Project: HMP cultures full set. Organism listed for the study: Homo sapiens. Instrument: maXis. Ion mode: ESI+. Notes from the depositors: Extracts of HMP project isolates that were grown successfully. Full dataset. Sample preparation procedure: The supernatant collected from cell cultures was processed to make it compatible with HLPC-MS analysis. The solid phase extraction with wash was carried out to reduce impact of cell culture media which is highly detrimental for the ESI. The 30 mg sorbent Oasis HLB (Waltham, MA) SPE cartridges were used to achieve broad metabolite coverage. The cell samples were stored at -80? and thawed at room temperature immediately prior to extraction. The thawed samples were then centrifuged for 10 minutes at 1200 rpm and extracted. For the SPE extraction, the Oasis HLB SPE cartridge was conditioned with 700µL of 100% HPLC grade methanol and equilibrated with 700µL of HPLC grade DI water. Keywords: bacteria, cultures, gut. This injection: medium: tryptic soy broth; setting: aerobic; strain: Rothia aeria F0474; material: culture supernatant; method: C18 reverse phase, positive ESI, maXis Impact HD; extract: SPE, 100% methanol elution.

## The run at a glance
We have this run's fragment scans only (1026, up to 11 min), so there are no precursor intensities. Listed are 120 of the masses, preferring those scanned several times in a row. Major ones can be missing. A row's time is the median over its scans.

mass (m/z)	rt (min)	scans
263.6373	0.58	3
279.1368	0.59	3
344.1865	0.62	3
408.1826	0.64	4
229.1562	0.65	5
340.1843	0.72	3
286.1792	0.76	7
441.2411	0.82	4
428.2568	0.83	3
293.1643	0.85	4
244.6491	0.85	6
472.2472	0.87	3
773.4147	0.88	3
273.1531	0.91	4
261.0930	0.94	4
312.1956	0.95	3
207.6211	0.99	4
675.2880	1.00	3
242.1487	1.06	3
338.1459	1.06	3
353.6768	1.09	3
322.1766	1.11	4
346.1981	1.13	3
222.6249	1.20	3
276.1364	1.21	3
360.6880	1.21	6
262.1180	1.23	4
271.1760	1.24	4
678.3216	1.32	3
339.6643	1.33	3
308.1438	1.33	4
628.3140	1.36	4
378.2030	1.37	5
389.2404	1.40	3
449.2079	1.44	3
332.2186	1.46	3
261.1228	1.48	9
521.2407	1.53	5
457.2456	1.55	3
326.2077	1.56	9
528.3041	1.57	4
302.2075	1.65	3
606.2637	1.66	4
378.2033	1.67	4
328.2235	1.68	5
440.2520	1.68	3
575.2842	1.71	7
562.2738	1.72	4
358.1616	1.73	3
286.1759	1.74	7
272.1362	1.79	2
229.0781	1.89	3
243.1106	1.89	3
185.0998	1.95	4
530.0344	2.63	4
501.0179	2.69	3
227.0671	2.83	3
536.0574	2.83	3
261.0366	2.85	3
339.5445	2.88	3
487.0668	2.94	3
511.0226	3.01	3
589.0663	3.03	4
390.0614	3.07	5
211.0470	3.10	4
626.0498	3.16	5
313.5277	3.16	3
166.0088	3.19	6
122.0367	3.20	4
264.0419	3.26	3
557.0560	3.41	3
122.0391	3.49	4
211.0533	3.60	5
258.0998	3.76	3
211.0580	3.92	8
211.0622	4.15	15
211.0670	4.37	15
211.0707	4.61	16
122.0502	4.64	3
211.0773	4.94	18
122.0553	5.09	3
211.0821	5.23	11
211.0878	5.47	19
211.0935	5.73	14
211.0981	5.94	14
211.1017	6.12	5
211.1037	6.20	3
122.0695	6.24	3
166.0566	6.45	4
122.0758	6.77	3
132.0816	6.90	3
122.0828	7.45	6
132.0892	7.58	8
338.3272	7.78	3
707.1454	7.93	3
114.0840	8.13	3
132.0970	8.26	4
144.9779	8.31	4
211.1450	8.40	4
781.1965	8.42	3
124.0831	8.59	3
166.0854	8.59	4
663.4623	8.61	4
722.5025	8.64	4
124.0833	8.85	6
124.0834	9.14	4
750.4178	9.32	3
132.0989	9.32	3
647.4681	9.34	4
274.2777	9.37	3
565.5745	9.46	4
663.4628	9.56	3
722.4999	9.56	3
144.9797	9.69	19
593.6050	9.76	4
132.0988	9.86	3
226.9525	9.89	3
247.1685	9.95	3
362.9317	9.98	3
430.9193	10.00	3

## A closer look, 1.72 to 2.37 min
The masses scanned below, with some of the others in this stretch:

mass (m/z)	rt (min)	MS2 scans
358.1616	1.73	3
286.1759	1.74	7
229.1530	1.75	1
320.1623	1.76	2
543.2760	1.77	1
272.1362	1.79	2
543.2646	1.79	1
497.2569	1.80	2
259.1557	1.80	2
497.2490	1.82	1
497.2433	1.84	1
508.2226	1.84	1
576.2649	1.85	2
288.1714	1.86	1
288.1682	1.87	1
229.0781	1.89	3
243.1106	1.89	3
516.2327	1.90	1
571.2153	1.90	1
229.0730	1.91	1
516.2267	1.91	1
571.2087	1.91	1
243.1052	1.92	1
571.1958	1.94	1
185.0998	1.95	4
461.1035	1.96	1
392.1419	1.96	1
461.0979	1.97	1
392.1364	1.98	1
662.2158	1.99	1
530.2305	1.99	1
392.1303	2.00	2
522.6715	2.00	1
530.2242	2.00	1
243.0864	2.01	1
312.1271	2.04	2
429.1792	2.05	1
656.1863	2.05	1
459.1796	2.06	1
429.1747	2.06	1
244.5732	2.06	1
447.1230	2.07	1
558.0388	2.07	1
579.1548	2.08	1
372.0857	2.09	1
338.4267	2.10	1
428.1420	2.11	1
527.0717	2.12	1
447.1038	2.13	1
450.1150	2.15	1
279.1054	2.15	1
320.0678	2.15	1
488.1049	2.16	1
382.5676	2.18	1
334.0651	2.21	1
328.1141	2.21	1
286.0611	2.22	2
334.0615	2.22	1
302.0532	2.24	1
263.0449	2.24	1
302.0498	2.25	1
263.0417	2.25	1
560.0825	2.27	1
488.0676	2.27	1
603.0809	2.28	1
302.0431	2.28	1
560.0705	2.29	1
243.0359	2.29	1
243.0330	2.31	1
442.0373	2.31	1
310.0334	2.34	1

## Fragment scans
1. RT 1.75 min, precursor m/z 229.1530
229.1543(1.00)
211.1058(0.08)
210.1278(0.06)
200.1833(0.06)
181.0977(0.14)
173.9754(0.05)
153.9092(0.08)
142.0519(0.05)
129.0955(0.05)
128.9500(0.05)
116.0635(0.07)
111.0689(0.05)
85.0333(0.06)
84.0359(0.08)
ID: Ion formula probably C11H21N2O3+. This scan alone may not settle the call.

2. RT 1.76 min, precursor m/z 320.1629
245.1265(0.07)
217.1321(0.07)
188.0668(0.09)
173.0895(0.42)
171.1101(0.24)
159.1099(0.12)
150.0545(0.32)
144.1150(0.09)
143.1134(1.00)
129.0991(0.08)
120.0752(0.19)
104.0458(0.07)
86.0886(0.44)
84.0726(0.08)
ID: The ion is C13H26N3O4S+. This scan alone may not settle the call. Some main peaks are unassigned, so the spectrum may be mixed.

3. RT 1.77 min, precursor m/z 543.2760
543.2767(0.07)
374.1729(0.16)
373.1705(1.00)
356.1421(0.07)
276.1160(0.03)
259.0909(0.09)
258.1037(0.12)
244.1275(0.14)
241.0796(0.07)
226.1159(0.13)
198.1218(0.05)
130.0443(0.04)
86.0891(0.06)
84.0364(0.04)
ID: Ion C23H39N6O9+, likely [M+H]+ of C23H38N6O9; structure open.
Assigned peaks: 244.1275 C10H18N3O4+; 259.0909 C10H15N2O6+; 373.1705 C15H25N4O7+ loss of C8H14N2O2; 543.2767 C23H39N6O9+ (precursor)

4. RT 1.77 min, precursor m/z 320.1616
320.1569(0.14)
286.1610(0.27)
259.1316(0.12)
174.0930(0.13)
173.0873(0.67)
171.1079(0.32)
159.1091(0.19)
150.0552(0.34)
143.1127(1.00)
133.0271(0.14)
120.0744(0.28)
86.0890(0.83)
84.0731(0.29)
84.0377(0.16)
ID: Ion formula probably C13H26N3O4S+. This scan alone may not settle the call. Some main peaks are unassigned, so the spectrum may be mixed.

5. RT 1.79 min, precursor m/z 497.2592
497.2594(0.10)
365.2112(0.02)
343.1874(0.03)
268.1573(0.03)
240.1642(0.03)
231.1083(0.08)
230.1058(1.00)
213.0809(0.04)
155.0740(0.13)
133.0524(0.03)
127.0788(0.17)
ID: Ion formula probably C23H37N4O8+. This ion alone may not settle the call.
Assigned peaks: 230.1058 C13H14N2O2+•; 497.2594 C23H37N4O8+ (precursor)

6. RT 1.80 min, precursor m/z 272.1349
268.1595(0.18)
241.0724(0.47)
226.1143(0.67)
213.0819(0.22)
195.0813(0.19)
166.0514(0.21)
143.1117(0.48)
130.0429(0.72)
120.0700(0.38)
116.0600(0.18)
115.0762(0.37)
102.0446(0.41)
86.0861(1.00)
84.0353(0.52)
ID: Unknown.

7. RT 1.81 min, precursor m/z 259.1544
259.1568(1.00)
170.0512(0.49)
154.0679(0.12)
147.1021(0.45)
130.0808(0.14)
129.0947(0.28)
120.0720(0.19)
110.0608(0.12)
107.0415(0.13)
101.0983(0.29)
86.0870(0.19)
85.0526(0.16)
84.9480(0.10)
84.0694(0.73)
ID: Low-mass fragments fit 110.0608 C6H8NO+.

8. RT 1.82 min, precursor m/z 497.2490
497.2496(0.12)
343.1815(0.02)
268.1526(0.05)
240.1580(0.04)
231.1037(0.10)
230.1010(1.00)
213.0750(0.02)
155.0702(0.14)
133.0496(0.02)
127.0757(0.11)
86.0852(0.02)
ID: Tentative formulas, best first: C24H37N2O9+ 0.14. Low-mass fragments fit 127.0757 C7H11O2+.

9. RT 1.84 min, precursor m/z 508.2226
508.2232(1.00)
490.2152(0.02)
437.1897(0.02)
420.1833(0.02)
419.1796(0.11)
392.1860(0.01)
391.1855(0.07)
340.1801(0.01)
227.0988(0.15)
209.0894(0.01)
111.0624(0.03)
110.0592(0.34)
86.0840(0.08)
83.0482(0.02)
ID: Tentative formulas, best first: C29H29F3N3O2+ 0.18.

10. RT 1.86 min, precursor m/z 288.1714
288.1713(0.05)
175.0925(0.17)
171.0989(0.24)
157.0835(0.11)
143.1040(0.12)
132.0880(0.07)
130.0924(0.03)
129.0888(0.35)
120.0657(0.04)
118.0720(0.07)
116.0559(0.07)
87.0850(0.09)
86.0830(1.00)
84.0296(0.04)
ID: Tentative formulas, best first: C16H22N3O2+ 0.23.

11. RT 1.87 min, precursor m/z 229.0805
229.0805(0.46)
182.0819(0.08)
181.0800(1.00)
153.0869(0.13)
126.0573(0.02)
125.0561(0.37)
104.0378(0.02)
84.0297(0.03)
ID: Tentative formulas, best first: C9H13N2O5+ 0.40.

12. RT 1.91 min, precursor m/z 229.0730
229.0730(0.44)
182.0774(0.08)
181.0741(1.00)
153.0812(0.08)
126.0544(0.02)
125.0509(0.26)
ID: Tentative formulas, best first: C10H14ClN2O2+ 0.09.

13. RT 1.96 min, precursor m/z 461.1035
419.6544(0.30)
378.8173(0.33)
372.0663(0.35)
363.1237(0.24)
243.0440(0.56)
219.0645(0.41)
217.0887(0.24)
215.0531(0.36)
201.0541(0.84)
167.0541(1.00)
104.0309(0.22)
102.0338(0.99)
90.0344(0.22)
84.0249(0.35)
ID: Mass differences fit H3PO4 to 363.1237. Low-mass fragments fit 102.0338 C7H4N+, 90.0344 C6H4N+.

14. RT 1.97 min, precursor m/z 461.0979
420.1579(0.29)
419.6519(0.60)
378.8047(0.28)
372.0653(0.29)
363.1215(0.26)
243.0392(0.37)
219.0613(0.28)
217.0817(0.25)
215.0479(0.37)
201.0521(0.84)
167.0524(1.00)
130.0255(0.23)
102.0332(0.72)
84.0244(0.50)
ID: Mass differences fit H3PO4 to 363.1215. Low-mass fragments fit 102.0332 C7H4N+.

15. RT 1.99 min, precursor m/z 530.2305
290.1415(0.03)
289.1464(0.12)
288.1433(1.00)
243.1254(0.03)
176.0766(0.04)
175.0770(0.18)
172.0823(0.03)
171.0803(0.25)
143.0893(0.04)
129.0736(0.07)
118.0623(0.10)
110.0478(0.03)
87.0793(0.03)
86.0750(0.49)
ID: Ion formula probably C22H33N7NaO7+. This ion alone may not settle the call.
Assigned peaks: 118.0623 C6H9NNa+; 171.0803 C12H11O+

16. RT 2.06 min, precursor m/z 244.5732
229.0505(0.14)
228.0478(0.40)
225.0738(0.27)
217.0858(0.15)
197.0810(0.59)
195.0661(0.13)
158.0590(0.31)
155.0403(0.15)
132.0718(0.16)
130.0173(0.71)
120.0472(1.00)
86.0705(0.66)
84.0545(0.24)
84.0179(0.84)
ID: Unassigned.

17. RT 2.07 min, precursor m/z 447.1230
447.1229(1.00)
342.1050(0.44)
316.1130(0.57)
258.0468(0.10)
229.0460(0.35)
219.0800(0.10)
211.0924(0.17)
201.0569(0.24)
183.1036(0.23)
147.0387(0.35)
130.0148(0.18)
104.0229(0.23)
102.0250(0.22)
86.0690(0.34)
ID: No annotation.

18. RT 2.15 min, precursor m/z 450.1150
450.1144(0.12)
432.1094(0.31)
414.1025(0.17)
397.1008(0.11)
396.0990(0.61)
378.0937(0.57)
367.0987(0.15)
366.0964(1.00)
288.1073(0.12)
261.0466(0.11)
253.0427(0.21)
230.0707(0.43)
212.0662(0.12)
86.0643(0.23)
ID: Tentative formulas, best first: C20H24N3O5S2+ 0.14.

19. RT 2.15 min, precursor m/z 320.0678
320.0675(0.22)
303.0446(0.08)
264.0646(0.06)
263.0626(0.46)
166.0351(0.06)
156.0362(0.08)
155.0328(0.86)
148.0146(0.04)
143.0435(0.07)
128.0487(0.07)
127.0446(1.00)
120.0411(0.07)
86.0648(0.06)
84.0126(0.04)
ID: Formula only (level 4): C15H11F2N3OS, [M+H]+.
Assigned peaks: 263.0626 C13H12FN2OS+ loss of C2FN; 320.0675 C15H12F2N3OS+ (precursor)

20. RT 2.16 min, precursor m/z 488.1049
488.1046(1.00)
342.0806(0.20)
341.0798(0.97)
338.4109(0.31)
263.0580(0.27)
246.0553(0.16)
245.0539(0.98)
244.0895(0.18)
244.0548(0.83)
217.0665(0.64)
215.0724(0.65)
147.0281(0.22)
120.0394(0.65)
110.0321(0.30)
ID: Ion formula probably C21H22N5O5S2+.
Assigned peaks: 215.0724 C10H15O3S+; 217.0665 C13H13OS+; 245.0539 C12H9N2O4+; 488.1046 C21H22N5O5S2+ (precursor)

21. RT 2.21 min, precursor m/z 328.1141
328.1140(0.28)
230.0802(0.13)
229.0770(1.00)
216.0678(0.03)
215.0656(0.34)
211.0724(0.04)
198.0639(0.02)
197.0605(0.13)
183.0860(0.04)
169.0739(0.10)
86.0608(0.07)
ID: Ion formula probably C16H19NNaO5+. Some main peaks are unassigned, so the spectrum may be mixed.

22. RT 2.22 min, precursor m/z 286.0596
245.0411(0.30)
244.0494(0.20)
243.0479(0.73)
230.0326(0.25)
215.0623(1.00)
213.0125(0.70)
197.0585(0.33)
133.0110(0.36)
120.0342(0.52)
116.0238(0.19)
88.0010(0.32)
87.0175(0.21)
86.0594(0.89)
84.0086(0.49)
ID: Low-mass fragments fit 86.0594 C4H8NO+, 84.0086 C3H2NO2+.

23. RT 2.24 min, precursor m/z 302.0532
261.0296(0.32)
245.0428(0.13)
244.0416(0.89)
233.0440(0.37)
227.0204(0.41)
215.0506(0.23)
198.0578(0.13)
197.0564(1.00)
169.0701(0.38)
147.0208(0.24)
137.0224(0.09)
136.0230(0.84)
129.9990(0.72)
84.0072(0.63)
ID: Mass differences fit C2H5NO2 to 227.0204. Low-mass fragments fit 84.0072 C3H2NO2+.

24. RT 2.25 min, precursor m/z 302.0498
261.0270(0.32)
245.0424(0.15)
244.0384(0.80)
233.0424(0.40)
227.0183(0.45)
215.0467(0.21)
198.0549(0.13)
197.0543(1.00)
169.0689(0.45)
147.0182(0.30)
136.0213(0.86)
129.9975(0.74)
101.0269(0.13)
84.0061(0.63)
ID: Mass differences fit C2H5NO2 to 227.0183.

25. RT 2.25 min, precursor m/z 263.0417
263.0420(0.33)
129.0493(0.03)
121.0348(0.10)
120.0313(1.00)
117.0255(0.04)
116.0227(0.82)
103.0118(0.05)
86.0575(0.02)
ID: Tentative formulas, best first: C10H7N4O5+ 0.33.

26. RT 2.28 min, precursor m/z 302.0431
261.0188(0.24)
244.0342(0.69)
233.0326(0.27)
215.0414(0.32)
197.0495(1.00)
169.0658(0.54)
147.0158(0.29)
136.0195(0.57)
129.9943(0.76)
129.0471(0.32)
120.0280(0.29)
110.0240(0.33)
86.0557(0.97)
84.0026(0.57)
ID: Low-mass fragments fit 110.0240 C5H4NO2+.

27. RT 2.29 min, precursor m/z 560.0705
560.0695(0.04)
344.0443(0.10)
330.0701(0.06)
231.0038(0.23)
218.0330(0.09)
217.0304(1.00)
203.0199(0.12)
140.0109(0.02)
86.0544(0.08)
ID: Tentative formulas, best first: C21H22NO15S+ 0.24.

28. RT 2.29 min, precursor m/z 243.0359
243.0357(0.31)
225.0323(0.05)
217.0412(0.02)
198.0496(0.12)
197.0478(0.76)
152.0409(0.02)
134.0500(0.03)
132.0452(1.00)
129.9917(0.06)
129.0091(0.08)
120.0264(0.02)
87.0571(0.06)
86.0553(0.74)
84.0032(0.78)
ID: Tentative formulas, best first: C10H12ClN2OS+ 0.17.

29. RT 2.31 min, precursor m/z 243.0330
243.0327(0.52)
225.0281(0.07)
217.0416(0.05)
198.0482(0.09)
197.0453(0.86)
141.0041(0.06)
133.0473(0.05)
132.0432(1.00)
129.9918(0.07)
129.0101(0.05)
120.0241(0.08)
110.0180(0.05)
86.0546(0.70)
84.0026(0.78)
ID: Tentative formulas, best first: C11H7N4OS+ 0.32.

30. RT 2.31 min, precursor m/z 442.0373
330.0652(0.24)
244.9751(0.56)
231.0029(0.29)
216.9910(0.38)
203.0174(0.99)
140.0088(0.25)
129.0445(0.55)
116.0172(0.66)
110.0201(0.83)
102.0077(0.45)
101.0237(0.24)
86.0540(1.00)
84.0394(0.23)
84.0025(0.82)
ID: Low-mass fragments fit 101.0237 C4H5O3+.

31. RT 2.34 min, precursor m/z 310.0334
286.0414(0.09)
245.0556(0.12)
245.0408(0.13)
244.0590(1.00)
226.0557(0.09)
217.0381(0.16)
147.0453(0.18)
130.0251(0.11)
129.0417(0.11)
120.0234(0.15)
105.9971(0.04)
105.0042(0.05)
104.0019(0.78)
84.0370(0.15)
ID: Reads as calcium adduct ion (CaC8H13N3O6Na+).

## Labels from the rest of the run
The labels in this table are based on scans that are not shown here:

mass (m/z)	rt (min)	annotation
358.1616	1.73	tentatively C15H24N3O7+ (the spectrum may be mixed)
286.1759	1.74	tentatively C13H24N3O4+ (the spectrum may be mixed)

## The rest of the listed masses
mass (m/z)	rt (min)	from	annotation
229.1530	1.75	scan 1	tentatively C11H21N2O3+
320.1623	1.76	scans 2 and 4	probably C13H26N3O4S+ (the spectrum may be mixed)
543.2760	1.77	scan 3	probably C23H38N6O9 [M+H]+
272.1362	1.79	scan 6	unknown
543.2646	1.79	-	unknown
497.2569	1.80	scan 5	tentatively C23H37N4O8+
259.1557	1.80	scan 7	unknown
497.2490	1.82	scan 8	unknown
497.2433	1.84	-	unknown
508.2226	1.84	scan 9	unknown
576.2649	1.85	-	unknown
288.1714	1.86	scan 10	unknown
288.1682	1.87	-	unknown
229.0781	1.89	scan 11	unknown
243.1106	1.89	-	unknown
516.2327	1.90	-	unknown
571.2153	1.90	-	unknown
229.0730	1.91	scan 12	unknown
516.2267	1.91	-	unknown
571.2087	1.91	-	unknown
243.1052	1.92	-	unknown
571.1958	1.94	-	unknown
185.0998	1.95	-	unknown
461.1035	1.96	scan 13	unknown
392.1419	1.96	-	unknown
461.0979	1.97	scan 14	unknown
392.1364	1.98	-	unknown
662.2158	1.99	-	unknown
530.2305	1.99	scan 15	tentatively C22H33N7NaO7+
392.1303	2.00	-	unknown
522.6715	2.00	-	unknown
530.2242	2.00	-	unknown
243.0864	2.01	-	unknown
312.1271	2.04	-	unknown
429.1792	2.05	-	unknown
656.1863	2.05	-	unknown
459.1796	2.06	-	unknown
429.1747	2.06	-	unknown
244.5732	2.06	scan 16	unknown
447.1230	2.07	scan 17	unknown
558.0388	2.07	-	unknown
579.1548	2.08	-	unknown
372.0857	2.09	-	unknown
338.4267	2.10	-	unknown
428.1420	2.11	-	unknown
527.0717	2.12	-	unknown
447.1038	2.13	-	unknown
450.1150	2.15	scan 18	unknown
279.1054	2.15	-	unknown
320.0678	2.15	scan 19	probably C15H11F2N3OS [M+H]+
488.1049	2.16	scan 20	tentatively C21H22N5O5S2+
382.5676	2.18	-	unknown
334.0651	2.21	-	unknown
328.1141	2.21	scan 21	tentatively C16H19NNaO5+ (the spectrum may be mixed)
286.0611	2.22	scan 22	unknown
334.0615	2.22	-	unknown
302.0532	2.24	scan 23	unknown
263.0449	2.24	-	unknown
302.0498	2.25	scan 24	unknown
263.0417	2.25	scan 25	unknown
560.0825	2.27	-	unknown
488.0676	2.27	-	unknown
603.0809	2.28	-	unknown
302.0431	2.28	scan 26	unknown
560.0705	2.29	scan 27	unknown
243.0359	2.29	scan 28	unknown
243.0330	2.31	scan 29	unknown
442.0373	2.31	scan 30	unknown
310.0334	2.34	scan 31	probably a calcium adduct ion